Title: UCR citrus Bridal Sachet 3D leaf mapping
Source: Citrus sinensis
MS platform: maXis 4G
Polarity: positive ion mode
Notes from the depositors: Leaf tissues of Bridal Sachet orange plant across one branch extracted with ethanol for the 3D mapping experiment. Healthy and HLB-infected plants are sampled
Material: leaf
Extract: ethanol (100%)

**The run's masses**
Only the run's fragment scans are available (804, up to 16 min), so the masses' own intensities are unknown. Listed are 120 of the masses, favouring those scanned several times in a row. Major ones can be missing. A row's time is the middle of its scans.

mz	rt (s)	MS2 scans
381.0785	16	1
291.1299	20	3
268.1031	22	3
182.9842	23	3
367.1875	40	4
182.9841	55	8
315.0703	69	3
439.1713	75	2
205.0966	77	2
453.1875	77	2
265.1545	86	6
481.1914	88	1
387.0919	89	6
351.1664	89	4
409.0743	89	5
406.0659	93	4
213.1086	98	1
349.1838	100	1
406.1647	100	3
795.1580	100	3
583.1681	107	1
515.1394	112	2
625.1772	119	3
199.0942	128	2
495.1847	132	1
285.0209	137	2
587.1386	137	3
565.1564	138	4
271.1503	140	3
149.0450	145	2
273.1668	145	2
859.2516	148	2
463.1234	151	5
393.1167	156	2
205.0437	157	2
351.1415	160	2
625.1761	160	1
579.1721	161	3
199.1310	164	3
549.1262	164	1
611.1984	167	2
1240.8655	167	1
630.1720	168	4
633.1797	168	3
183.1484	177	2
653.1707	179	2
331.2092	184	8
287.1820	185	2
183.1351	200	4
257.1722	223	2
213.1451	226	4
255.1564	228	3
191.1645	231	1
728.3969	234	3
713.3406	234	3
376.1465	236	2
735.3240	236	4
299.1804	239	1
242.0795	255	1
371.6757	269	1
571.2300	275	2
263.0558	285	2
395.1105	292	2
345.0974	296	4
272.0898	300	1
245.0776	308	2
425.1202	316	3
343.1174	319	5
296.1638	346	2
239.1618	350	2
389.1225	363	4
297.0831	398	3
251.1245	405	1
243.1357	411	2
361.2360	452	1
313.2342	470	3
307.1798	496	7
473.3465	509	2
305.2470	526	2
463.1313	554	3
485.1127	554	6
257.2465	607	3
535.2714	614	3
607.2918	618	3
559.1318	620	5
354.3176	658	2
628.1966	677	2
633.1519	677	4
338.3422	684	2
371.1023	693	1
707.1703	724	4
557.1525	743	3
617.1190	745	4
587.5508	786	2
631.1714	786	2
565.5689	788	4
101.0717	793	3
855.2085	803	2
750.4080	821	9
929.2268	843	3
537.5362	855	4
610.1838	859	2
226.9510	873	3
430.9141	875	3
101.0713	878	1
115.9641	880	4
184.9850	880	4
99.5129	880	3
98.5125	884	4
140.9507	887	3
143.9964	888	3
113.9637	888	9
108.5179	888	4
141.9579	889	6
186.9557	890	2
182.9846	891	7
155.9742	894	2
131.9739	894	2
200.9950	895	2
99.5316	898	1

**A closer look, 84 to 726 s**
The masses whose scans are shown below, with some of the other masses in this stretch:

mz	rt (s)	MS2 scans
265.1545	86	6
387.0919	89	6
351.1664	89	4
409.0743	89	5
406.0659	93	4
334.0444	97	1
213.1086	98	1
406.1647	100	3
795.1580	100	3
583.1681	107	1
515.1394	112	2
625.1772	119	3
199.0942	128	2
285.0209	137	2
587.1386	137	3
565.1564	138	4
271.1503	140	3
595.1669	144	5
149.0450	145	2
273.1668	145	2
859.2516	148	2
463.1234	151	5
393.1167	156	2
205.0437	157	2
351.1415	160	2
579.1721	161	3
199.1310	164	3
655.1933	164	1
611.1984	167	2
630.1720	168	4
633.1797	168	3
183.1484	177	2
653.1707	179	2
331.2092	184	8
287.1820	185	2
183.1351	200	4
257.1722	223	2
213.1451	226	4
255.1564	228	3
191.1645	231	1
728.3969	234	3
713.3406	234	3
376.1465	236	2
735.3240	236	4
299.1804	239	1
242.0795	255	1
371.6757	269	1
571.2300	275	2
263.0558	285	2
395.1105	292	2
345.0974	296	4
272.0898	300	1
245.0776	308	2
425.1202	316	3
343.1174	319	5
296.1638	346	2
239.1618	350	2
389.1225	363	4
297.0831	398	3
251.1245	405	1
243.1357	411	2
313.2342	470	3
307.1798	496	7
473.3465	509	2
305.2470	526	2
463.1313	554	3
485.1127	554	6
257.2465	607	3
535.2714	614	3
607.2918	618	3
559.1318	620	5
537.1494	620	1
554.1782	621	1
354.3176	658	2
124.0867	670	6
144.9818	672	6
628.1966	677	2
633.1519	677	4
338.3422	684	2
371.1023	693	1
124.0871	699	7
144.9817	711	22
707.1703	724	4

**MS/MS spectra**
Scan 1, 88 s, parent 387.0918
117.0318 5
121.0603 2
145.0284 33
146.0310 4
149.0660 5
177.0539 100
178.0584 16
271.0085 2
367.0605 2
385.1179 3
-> C16H19O11+; most likely C16H18O11 as [M+H]+. No structure assigned. (p = 0.96).
Fragment ions: 117.0318 = C8H5O+; 145.0284 = C9H5O2+; 177.0539 = C10H9O3+

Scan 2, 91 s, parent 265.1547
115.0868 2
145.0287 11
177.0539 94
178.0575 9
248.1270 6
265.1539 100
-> Best structure, with high confidence: Feruloylputrescine, COc1cc(C=CC(=O)NCCCCN)ccc1O (C14H20N2O3, [M+H]+). (p = 0.99). Likely class: Cinnamic acids and derivatives.
Chance of each structure for C14H20N2O3 [M+H]+: Feruloylputrescine, COc1cc(C=CC(=O)NCCCCN)ccc1O: 0.99; other: 0.01
Fragment ions: 145.0287 = C9H5O2+; 177.0539 = C10H9O3+ feruloyl acylium; 248.1270 = C14H18NO3+ (loss of NH3); 265.1539 = precursor

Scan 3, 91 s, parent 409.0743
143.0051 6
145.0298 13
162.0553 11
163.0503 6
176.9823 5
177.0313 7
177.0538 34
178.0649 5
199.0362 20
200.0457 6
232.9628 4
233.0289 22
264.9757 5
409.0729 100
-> Elutes with scan 1, and the two masses fit one molecule, C16H18O11, as [M+H]+ there and [M+Na]+ here. [M+Na]+ of C16H18O11; best candidate, uncertain: O-Feruloylgalactaric acid, COc1cc(C=CC(=O)OC(C(=O)O)C(O)C(O)C(O)C(=O)O)ccc1O. A better scan would help confirm this. (p = 0.65).
Chance of each structure for C16H18O11 [M+Na]+: O-Feruloylgalactaric acid, COc1cc(C=CC(=O)OC(C(=O)O)C(O)C(O)C(O)C(=O)O)ccc1O: 0.65; other: 0.35
Fragment ions: 177.0538 = C10H9O3+; 199.0362 = C10H8NaO3+; 233.0289 = C8H9O8+; 409.0729 = precursor

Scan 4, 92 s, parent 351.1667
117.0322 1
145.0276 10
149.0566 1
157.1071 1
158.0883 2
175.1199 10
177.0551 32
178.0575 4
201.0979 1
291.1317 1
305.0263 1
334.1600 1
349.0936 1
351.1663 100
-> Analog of Feruloyl agmatine (COc1cc(C=CC(=O)NCCCCN=C(N)N)ccc1O); mass difference +43.9898, +CO2. So [M+H]+ of C16H22N4O5. The formula is firmer than the structure.
Fragment ions: 117.0322 = C8H5O+; 145.0276 = C9H5O2+; 149.0566 = C4H9N2O4+; 177.0551 = C10H9O3+; 291.1317 = C15H19N2O4+ (loss of CH4N2O); 351.1663 = precursor

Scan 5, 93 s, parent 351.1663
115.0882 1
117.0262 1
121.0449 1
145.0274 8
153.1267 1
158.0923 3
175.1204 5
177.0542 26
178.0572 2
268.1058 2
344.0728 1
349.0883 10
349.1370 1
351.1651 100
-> C16H23N4O5+; most likely C16H22N4O5 as [M+H]+. No structure assigned. (p = 0.92).
Chance of each structure for C16H22N4O5 [M+H]+: COc1cc(C=CC(=O)NC(CCCNC(=N)N)C(=O)O)ccc1O (in silico): 0.20; COc1ccc(C=CC(=O)NC(CCCN=C(N)N)C(=O)O)cc1O: 0.06; other: 0.74
Fragment ions: 145.0274 = C9H5O2+; 153.1267 = C10H17O+; 158.0923 = C6H12N3O2+; 177.0542 = C10H9O3+; 268.1058 = C15H14N3O2+; 351.1651 = precursor

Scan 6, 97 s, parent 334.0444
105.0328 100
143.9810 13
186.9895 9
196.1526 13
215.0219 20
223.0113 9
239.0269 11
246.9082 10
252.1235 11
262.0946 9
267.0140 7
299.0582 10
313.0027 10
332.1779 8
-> No annotation.

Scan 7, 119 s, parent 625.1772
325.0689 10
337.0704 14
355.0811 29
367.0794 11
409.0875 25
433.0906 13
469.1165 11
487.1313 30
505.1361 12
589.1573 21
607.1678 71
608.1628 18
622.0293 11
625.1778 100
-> The ion is C28H33O16+. (p = 1.00).
Fragment ions: 325.0689 = C18H13O6+; 337.0704 = C19H13O6+; 355.0811 = C19H15O7+; 367.0794 = C20H15O7+; 469.1165 = C17H25O15+; 487.1313 = C17H27O16+; 505.1361 = C24H25O12+; 589.1573 = C28H29O14+ (loss of 2 H2O); 607.1678 = C28H31O15+ (loss of H2O); 625.1778 = precursor

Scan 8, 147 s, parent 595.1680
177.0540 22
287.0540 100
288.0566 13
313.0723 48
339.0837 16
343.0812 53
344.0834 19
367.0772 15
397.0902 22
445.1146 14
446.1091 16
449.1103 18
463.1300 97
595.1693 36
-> The ion is C27H31O15+. (p = 1.00).
Fragment ions: 177.0540 = C10H9O3+; 287.0540 = C15H11O6+; 339.0837 = C19H15O6+; 343.0812 = C18H15O7+; 367.0772 = C20H15O7+; 397.0902 = C21H17O8+; 449.1103 = C21H21O11+; 595.1693 = precursor

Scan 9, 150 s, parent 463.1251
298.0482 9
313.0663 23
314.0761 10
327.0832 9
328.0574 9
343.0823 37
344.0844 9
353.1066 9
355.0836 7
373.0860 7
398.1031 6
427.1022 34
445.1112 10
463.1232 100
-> The ion is C22H23O11+. (p = 1.00). Likely class: Flavonoids.
Fragment ions: 327.0832 = C18H15O6+; 343.0823 = C18H15O7+; 427.1022 = C22H19O9+ (loss of 2 H2O); 445.1112 = C22H21O10+ (loss of H2O); 463.1232 = precursor

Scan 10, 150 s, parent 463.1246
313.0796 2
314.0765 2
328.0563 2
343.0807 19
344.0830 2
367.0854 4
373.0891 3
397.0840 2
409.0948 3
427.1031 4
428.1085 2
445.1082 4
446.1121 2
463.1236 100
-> The ion is C22H23O11+. (p = 1.00).
Fragment ions: 343.0807 = C18H15O7+; 373.0891 = C19H17O8+ (loss of C3H6O3); 427.1031 = C22H19O9+ (loss of 2 H2O); 445.1082 = C22H21O10+ (loss of H2O); 463.1236 = precursor

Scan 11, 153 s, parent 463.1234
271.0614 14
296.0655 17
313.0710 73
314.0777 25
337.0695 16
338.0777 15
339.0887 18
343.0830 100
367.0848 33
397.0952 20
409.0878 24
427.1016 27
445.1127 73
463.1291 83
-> Level 3: C22H22O11 | [M+H]+ | Isoscoparin or isomer | c1c(-c2ccc(O)c(OC)c2)oc2cc(O)c(C3OC(CO)C(O)C(O)C3O)c(O)c2c1=O.
Fragment ions: 313.0710 = C17H13O6+; 337.0695 = C19H13O6+; 343.0830 = C18H15O7+; 409.0878 = C22H17O8+ (loss of 3 H2O); 427.1016 = C22H19O9+ (loss of 2 H2O); 445.1127 = C22H21O10+ (loss of H2O)

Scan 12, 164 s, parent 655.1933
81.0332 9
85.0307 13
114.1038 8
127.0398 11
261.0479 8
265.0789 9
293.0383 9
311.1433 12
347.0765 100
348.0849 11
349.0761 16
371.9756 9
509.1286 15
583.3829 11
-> The ion is C29H35O17+. (p = 0.97). Likely class: Flavonoids. A better scan would help confirm this.
Fragment ions: 81.0332 = C5H5O+; 127.0398 = C6H7O3+; 311.1433 = C23H19O+; 347.0765 = C17H15O8+; 349.0761 = C13H17O11+; 509.1286 = C23H25O13+

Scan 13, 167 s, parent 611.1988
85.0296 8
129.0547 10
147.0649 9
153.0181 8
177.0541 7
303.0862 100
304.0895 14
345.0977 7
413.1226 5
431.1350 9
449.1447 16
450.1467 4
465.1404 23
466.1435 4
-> Neutral formula C28H34O15 ([M+H]+); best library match Hesperidin, SMILES COc1ccc(C2CC(=O)c3c(O)cc(OC4OC(COC5OC(C)C(O)C(O)C5O)C(O)C(O)C4O)cc3O2)cc1O. Could also be Neohesperidin (COc1ccc(C2CC(=O)c3c(O)cc(OC4OC(CO)C(O)C(O)C4OC4OC(C)C(O)C(O)C4O)cc3O2)cc1O). Compound class: Phenylpropanoids and polyketides > Flavonoids.
Fragment ions: 85.0296 = C4H5O2+; 129.0547 = C6H9O3+; 147.0649 = C6H11O4+; 153.0181 = C7H5O4+; 177.0541 = C10H9O3+; 303.0862 = C16H15O6+; 345.0977 = C18H17O7+; 413.1226 = C22H21O8+; 449.1447 = C22H25O10+; 465.1404 = C22H25O11+

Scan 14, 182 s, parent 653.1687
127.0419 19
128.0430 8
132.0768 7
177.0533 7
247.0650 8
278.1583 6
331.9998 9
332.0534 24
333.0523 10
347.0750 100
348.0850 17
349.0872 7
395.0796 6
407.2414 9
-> The ion is C29H33O17+. (p = 0.90).
Fragment ions: 177.0533 = C10H9O3+; 247.0650 = C6H15O10+; 347.0750 = C17H15O8+; 395.0796 = C14H19O13+

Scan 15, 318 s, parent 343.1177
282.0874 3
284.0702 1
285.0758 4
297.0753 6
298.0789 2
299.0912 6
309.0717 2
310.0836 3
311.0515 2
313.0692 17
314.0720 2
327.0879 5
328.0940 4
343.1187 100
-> Neutral formula C19H18O6 ([M+H]+); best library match Scutellarein tetramethyl ether, SMILES COc1ccc(-c2cc(=O)c3c(OC)c(OC)c(OC)cc3o2)cc1. Isomers are not excluded.
Fragment ions: 285.0758 = C16H13O5+ (loss of C3H6O); 297.0753 = C17H13O5+ (loss of C2H6O); 299.0912 = C17H15O5+ (loss of C2H4O); 313.0692 = C17H13O6+ (loss of C2H6); 327.0879 = C18H15O6+ (loss of CH4); 343.1187 = precursor

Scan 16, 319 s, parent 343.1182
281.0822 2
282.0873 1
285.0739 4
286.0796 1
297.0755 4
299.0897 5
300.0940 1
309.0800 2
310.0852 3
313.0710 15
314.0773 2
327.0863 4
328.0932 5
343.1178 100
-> Formula C19H18O6, ion [M+H]+. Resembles Scutellarein tetramethyl ether (COc1ccc(-c2cc(=O)c3c(OC)c(OC)c(OC)cc3o2)cc1) but not peak for peak; possibly an isomer.
Fragment ions: 281.0822 = C17H13O4+ (loss of C2H6O2); 285.0739 = C16H13O5+ (loss of C3H6O); 297.0755 = C17H13O5+ (loss of C2H6O); 299.0897 = C17H15O5+ (loss of C2H4O); 313.0710 = C17H13O6+ (loss of C2H6); 327.0863 = C18H15O6+ (loss of CH4); 343.1178 = precursor

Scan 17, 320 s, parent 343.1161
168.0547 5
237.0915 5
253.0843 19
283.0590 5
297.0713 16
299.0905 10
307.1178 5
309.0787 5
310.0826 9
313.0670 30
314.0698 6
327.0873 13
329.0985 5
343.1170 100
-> C19H19O6+; most likely C19H18O6 as [M+H]+. No structure assigned. (p = 0.91). Likely class: Flavonoids.
Fragment ions: 237.0915 = C16H13O2+; 253.0843 = C16H13O3+ (loss of C3H6O3); 283.0590 = C16H11O5+ (loss of C3H8O); 299.0905 = C17H15O5+ (loss of C2H4O); 313.0670 = C17H13O6+ (loss of C2H6); 327.0873 = C18H15O6+ (loss of CH4); 329.0985 = C18H17O6+ (loss of CH2); 343.1170 = precursor

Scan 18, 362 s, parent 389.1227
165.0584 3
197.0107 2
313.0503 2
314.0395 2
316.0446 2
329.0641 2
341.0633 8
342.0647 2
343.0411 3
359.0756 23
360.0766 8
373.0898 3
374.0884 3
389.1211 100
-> C20H21O8+; most likely C20H20O8 as [M+H]+. No structure assigned. (p = 0.96). Likely class: Flavonoids.
Chance of each structure for C20H20O8 [M+H]+: UNII-8YB4C23QVN, COc1ccc(-c2cc(=O)c3c(OC)c(OC)c(O)c(OC)c3o2)cc1OC: 0.22; 5-Demethylnobiletin, COc1ccc(-c2cc(=O)c3c(O)c(OC)c(OC)c(OC)c3o2)cc1OC: 0.09; other: 0.69
Fragment ions: 329.0641 = C17H13O7+ (loss of C3H8O); 341.0633 = C18H13O7+; 359.0756 = C18H15O8+ (loss of C2H6); 373.0898 = C19H17O8+ (loss of CH4); 389.1211 = precursor

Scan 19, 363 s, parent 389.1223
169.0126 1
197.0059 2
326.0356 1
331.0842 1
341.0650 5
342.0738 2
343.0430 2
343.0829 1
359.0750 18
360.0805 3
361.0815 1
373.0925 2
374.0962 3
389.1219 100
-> Tentative: 5-Demethylnobiletin (C20H20O8, [M+H]+), COc1ccc(-c2cc(=O)c3c(O)c(OC)c(OC)c(OC)c3o2)cc1OC, or a close isomer. Class: Flavonoids.
Fragment ions: 169.0126 = C7H5O5+; 197.0059 = C8H5O6+; 341.0650 = C18H13O7+; 343.0829 = C18H15O7+ (loss of C2H6O); 359.0750 = C18H15O8+ (loss of C2H6); 373.0925 = C19H17O8+ (loss of CH4); 389.1219 = precursor

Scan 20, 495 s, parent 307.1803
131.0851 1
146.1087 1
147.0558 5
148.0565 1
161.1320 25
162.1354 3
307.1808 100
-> The ion is C20H23N2O+. (p = 1.00). Likely class: Diazanaphthalenes.
Fragment ions: 147.0558 = C8H7N2O+; 161.1320 = C12H17+; 307.1808 = precursor

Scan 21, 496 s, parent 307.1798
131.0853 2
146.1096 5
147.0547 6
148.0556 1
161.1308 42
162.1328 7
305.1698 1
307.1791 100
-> Neutral formula C20H22N2O ([M+H]+); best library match Fenazaquin, SMILES CC(C)(C)c1ccc(CCOc2ncnc3ccccc23)cc1. (Organoheterocyclic compounds / Diazanaphthalenes).
Fragment ions: 131.0853 = C10H11+; 147.0547 = C8H7N2O+ (piece *Oc1ncnc2ccccc12); 161.1308 = C12H17+ (piece *CCc1ccc(C(C)(C)C)cc1); 307.1791 = precursor

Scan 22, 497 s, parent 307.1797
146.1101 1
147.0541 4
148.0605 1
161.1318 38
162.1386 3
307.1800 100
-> The ion is C20H23N2O+. (p = 1.00). Likely class: Diazanaphthalenes.
Fragment ions: 147.0541 = C8H7N2O+; 161.1318 = C12H17+; 307.1800 = precursor

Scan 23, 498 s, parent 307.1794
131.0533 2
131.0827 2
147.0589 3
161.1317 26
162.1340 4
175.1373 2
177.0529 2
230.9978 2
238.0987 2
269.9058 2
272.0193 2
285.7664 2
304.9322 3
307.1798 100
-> The ion is C20H23N2O+. (p = 0.98).
Fragment ions: 161.1317 = C12H17+; 307.1798 = precursor

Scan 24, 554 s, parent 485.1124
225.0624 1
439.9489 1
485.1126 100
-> The ion is C23H21F3N2NaO3S+. This ion alone may not settle the call. (p = 0.90)

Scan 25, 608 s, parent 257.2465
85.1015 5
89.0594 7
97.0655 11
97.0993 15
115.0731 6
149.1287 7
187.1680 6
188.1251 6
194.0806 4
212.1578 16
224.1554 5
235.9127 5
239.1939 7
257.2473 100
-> Best ion formula, uncertain: C16H33O2+.

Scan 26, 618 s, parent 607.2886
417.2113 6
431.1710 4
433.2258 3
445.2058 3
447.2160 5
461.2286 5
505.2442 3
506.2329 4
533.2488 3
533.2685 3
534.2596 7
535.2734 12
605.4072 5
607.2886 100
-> C36H39N4O5+; most likely C36H38N4O5 as [M+H]+. No structure assigned. A better scan would help confirm this. (p = 0.76).
Fragment ions: 417.2113 = C21H29N4O5+; 506.2329 = C33H32NO4+; 533.2488 = C33H33N4O3+ (loss of C3H6O2); 534.2596 = C35H36NO4+ (loss of CH3N3O); 535.2734 = C33H35N4O3+ (loss of C3H4O2); 607.2886 = precursor

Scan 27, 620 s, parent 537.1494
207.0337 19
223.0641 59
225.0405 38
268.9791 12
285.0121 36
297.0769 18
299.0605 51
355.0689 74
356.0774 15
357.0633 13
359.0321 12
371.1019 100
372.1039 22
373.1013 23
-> Reads as siloxane background ion. (p = 0.95)

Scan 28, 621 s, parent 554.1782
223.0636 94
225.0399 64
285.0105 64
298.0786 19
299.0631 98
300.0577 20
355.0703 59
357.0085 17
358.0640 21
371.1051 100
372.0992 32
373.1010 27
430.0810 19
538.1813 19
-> Reads as siloxane background ion. (p = 0.95)

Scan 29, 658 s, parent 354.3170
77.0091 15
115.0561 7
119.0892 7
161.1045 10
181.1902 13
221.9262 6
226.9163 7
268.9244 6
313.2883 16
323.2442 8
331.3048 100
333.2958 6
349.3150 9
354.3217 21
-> No annotation.

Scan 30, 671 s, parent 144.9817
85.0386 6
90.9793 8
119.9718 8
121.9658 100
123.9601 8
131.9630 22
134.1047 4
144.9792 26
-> Reads as inorganic or metal-containing ion. (p = 0.80)

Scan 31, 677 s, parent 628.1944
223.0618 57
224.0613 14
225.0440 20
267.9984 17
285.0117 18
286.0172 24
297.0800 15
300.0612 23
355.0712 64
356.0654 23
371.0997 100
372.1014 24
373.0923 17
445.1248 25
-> Reads as siloxane background ion. A better scan would help confirm this. (p = 0.93)

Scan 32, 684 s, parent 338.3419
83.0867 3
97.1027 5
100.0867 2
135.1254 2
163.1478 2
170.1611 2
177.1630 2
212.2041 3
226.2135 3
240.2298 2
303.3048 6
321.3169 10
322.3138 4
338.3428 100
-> Probably FA 22:1 amide, C22H43NO, as [M+H]+. (p = 0.88).
Fragment ions: 83.0867 = C6H11+; 163.1478 = C12H19+; 177.1630 = C13H21+; 226.2135 = C14H28NO+; 240.2298 = C15H30NO+ (loss of C7H14); 303.3048 = C22H39+ (loss of H2O + NH3); 321.3169 = C22H41O+ (loss of NH3); 338.3428 = precursor

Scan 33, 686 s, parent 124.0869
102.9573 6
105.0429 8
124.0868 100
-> Best ion formula, uncertain: C6H10N3+. A better scan would help confirm this.

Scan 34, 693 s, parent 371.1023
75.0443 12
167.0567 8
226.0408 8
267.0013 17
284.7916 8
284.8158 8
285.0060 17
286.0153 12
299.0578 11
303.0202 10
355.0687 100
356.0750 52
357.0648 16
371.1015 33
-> Reads as siloxane background ion. (p = 0.95)

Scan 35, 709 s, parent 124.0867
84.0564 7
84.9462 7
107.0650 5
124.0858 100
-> C6H10N3+; most likely C6H9N3 as [M+H]+. No structure assigned.

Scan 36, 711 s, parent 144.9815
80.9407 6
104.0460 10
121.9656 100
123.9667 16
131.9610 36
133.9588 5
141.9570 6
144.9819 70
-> Reads as inorganic or metal-containing ion. (p = 0.80)

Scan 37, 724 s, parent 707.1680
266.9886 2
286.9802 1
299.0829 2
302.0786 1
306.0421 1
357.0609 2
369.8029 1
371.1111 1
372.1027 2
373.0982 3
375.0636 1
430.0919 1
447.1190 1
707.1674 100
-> Ranked ion formulas (unconfirmed): C32H35O16S+, score 0.09.

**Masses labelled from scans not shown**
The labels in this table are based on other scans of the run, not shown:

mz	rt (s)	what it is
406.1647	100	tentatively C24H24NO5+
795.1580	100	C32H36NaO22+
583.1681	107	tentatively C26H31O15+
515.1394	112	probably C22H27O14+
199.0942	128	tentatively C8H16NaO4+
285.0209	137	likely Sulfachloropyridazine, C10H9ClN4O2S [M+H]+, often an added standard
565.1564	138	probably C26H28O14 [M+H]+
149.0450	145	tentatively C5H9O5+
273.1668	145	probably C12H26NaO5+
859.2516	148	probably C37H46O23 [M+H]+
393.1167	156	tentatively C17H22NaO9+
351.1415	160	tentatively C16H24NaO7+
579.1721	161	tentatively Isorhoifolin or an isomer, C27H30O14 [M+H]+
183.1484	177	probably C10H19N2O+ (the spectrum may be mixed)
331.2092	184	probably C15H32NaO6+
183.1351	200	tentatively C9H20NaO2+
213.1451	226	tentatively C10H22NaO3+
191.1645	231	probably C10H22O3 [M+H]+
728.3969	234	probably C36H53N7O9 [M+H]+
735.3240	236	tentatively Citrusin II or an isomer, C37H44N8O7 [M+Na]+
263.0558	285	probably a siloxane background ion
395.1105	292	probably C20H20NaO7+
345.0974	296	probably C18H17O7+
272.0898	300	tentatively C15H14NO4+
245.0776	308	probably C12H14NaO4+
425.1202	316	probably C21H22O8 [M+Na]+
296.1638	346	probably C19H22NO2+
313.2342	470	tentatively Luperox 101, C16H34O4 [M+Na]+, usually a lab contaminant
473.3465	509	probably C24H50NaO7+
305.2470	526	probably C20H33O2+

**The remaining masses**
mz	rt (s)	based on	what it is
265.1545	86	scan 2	Feruloylputrescine, C14H20N2O3 [M+H]+
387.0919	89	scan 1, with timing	probably [M+H]+ of the molecule that gives 409.0743 (tentatively O-Feruloylgalactaric acid)
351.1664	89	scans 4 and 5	probably C16H22N4O5 [M+H]+
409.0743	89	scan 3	tentatively O-Feruloylgalactaric acid, C16H18O11 [M+Na]+
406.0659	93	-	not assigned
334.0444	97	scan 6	not assigned
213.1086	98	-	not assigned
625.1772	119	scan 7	C28H33O16+
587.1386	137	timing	probably [M+Na]+ of the molecule that gives 565.1564 (C26H28O14)
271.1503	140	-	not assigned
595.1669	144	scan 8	C27H31O15+
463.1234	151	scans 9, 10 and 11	tentatively Isoscoparin or an isomer, C22H22O11 [M+H]+
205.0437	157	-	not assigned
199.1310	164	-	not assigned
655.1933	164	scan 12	probably C29H35O17+
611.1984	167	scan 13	putatively Hesperidin or an isomer, C28H34O15 [M+H]+
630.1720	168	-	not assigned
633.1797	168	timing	probably [M+Na]+ of the molecule that gives 611.1984 (putatively Hesperidin or an isomer)
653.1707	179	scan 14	C29H33O17+
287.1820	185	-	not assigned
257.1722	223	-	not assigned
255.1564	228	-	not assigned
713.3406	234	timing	probably [M+H]+ of the molecule that gives 735.3240 (tentatively Citrusin II or an isomer)
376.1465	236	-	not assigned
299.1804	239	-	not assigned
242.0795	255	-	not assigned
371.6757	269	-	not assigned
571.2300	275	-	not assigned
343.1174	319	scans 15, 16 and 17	putatively Scutellarein tetramethyl ether, C19H18O6 [M+H]+
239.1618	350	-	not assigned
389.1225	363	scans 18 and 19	tentatively 5-Demethylnobiletin or an isomer, C20H20O8 [M+H]+
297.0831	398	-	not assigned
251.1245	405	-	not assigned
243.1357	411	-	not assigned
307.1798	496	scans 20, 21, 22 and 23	putatively Fenazaquin, C20H22N2O [M+H]+
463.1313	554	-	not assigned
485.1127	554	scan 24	probably C23H21F3N2NaO3S+
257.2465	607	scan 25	tentatively C16H33O2+
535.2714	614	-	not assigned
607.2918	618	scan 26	probably C36H38N4O5 [M+H]+
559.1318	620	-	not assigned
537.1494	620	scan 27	probably a siloxane background ion
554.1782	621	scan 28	probably a siloxane background ion
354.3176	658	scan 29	not assigned
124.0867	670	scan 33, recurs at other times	tentatively C6H10N3+ (perhaps background, or a peak's tail)
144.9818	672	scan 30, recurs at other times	probably an inorganic or metal-containing ion (perhaps background, or a peak's tail)
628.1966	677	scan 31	probably a siloxane background ion
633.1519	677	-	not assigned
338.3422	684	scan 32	likely FA 22:1 amide, C22H43NO [M+H]+, usually a lab contaminant
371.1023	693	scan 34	probably a siloxane background ion
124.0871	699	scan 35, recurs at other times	probably C6H9N3 [M+H]+ (perhaps background, or a peak's tail)
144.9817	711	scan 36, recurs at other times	probably an inorganic or metal-containing ion (perhaps background, or a peak's tail)
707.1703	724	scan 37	not assigned

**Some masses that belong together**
- At 89 s, 2 masses probably come from one molecule, tentatively O-Feruloylgalactaric acid (C16H18O11): 409.0743 [M+Na]+ and 387.0919 [M+H]+.
- At 138 s, 2 masses probably come from one molecule, C26H28O14: 565.1564 [M+H]+ and 587.1386 [M+Na]+.
- At 167 s, 2 masses probably come from one molecule, putatively Hesperidin or an isomer (C28H34O15): 611.1984 [M+H]+ and 633.1797 [M+Na]+.
- At 236 s, 2 masses probably come from one molecule, tentatively Citrusin II or an isomer (C37H44N8O7): 735.3240 [M+Na]+ and 713.3406 [M+H]+.